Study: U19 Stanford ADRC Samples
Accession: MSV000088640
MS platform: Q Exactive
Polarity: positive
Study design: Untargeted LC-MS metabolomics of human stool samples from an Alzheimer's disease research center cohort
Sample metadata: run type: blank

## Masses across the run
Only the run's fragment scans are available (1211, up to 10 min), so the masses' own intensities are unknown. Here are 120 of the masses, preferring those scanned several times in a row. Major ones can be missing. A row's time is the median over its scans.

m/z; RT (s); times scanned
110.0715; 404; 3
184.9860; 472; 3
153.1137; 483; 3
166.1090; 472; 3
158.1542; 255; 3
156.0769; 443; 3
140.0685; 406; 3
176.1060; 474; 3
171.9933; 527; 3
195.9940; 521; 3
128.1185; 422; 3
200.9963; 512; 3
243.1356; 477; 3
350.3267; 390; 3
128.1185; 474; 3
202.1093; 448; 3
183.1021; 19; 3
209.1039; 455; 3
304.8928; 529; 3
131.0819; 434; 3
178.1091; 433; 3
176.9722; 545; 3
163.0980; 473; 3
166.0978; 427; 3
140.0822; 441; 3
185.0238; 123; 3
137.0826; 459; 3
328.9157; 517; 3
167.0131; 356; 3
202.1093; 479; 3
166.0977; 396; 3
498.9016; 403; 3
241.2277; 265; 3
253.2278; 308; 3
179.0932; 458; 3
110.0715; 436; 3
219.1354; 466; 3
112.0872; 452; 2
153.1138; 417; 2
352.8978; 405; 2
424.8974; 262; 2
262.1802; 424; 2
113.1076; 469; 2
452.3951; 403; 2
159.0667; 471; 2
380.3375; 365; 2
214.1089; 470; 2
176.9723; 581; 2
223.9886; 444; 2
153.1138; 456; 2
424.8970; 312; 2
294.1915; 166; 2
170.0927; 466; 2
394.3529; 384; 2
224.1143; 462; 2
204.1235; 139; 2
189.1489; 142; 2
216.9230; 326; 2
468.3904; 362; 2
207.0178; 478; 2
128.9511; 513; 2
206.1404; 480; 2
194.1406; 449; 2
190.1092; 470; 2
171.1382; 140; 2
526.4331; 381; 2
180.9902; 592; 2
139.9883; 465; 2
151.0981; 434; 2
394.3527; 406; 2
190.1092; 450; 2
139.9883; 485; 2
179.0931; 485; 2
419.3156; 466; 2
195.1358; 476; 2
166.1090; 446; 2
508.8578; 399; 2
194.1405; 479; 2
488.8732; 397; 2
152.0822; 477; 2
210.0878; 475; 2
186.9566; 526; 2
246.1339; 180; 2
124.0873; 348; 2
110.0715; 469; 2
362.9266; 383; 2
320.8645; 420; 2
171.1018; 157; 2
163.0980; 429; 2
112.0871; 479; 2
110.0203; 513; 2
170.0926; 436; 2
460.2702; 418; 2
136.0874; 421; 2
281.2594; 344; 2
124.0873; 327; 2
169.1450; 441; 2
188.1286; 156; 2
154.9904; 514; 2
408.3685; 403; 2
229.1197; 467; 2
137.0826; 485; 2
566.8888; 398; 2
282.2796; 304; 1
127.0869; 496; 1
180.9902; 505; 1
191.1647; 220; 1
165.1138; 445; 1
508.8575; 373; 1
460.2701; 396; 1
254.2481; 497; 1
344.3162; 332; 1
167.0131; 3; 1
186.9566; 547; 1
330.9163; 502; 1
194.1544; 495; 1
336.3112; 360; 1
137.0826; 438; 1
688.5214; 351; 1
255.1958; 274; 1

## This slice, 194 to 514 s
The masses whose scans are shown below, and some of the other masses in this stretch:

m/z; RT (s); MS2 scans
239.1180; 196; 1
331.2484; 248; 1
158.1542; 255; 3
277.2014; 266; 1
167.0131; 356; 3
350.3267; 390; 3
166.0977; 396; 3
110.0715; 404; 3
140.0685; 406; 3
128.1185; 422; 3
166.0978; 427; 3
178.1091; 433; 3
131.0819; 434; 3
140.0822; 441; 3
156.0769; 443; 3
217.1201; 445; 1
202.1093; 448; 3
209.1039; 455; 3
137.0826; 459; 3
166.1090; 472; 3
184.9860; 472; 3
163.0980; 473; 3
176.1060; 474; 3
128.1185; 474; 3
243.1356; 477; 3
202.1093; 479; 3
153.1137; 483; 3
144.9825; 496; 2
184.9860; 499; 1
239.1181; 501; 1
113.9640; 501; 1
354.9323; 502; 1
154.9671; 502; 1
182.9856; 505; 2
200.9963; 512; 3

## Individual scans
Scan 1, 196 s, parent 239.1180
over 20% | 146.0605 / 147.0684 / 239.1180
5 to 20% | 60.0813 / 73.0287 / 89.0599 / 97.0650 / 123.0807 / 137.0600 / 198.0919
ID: Ion formula C15H15N2O+; adduct and structure open.
Peak assignments:
- 239.1180: C15H15N2O+ precursor
- 198.0919: C13H12NO+ (C2H3N lost)
- 147.0684: C9H9NO+•
- 146.0605: C9H8NO+ (C6H7N lost)
- 123.0807: C8H11O+ (C7H4N2 lost)
- 97.0650: C6H9O+ (C9H6N2 lost)

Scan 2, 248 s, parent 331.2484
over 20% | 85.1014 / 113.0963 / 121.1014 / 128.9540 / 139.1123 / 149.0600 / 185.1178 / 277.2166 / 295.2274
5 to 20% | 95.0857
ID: Ion C18H35O5+, likely [M+H]+ of C18H34O5; structure open.
Peak assignments:
- 295.2274: C18H31O3+ (2 H2O lost)
- 277.2166: C18H29O2+ (3 H2O lost)
- 185.1178: C10H17O3+ (C8H18O2 lost)
- 149.0600: C9H9O2+
- 139.1123: C9H15O+ (C9H20O4 lost)
- 121.1014: C9H13+
- 113.0963: C7H13O+
- 95.0857: C7H11+
- 85.1014: C6H13+

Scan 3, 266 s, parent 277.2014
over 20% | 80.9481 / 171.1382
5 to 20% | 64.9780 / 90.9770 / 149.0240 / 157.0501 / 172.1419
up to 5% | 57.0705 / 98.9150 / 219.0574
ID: Ion C14H29O5+, likely [M+H]+ of C14H28O5; structure open. Class: Fatty Acyls.
Ranked candidates for C14H28O5 [M+H]+:
- 2-[2-(2-hydroxyethoxy)ethoxy]ethyl octanoate, CCCCCCCC(=O)OCCOCCOCCO 0.17
- 2-[2-(2-hydroxyethoxy)ethoxy]ethyl 2-ethylhexanoate, CCCCC(CC)C(=O)OCCOCCOCCO 0.11
- 2-[2-(2-hydroxyethoxy)ethoxy]ethyl 2-propylpentanoate, CCCC(CCC)C(=O)OCCOCCOCCO 0.07
- not listed 0.65
Peak assignments:
- 171.1382: C10H19O2+ (C4H10O3 lost)

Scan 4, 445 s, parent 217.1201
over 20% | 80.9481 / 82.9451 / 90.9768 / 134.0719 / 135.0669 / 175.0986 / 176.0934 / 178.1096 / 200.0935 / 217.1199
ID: Best ion formula, uncertain: C10H13N6+. The call may need more than this one scan.
Ranked candidates for C10H12N6 [M+H]+:
- Cc1cc(-c2cc(C)nc(N)n2)nc(N)n1 0.18
- not listed 0.82
Peak assignments:
- 217.1199: C10H13N6+ precursor
- 200.0935: C10H10N5+ (NH3 lost)
- 178.1096: C8H12N5+ (C2HN lost)
- 176.0934: C8H10N5+ (C2H3N lost)
- 175.0986: C9H11N4+ (CH2N2 lost)
- 135.0669: C6H7N4+ (C4H6N2 lost)
- 134.0719: C7H8N3+ (C3H5N3 lost)

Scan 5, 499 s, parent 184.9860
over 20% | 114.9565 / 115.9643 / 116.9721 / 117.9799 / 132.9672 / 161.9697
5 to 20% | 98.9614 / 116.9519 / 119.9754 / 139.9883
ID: Likely inorganic or metal-containing ion.

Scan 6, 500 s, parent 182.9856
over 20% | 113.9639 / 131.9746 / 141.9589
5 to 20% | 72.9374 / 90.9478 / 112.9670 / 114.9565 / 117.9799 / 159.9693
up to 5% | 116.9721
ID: Likely inorganic or metal-containing ion.

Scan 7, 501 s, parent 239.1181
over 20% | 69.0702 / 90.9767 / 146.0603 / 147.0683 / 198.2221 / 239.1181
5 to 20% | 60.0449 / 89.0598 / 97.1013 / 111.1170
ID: Best ion formula, uncertain: C15H15N2O+. A better scan would help confirm this.

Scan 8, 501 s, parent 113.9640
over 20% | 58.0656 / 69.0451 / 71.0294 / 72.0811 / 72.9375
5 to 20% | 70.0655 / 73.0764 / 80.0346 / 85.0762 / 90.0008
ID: No formula scored well. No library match.

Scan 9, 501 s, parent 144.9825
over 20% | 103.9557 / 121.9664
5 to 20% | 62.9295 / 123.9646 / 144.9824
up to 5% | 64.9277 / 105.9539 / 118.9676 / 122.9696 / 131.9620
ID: Likely inorganic or metal-containing ion.

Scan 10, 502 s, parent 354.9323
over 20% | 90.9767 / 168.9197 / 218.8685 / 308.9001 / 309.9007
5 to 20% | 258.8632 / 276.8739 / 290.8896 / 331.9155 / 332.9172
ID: Likely inorganic or metal-containing ion.

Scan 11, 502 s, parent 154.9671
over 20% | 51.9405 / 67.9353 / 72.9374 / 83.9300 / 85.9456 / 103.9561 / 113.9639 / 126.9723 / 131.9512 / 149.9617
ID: Likely inorganic or metal-containing ion.

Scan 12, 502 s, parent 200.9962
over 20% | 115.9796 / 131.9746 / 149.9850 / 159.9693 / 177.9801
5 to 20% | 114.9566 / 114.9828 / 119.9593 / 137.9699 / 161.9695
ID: Likely inorganic or metal-containing ion.

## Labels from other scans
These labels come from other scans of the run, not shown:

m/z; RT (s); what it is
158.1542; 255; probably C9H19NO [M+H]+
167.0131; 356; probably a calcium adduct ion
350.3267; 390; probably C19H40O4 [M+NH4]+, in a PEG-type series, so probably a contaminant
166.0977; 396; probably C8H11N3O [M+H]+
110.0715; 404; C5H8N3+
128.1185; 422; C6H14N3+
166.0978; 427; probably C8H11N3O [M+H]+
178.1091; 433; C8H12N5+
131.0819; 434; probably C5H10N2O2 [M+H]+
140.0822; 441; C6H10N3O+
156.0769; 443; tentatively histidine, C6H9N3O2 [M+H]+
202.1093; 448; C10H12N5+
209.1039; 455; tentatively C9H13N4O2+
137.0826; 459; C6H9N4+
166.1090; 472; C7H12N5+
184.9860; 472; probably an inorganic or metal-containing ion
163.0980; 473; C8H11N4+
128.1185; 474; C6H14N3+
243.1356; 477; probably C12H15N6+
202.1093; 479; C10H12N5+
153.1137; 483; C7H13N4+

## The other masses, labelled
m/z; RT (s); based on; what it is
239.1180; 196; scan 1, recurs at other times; C15H15N2O+ (perhaps background, or a peak's tail)
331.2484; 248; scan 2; probably C18H34O5 [M+H]+
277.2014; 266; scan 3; probably C14H28O5 [M+H]+
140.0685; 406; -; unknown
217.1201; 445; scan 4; tentatively C10H13N6+
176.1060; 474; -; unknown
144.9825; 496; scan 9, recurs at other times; probably an inorganic or metal-containing ion (perhaps background, or a peak's tail)
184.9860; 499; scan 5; probably an inorganic or metal-containing ion
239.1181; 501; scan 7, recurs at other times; tentatively C15H15N2O+ (perhaps background, or a peak's tail)
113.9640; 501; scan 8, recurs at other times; unknown (perhaps background, or a peak's tail)
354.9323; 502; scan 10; probably an inorganic or metal-containing ion
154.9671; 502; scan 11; probably an inorganic or metal-containing ion
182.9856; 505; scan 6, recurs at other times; probably an inorganic or metal-containing ion (perhaps background, or a peak's tail)
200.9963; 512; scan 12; probably an inorganic or metal-containing ion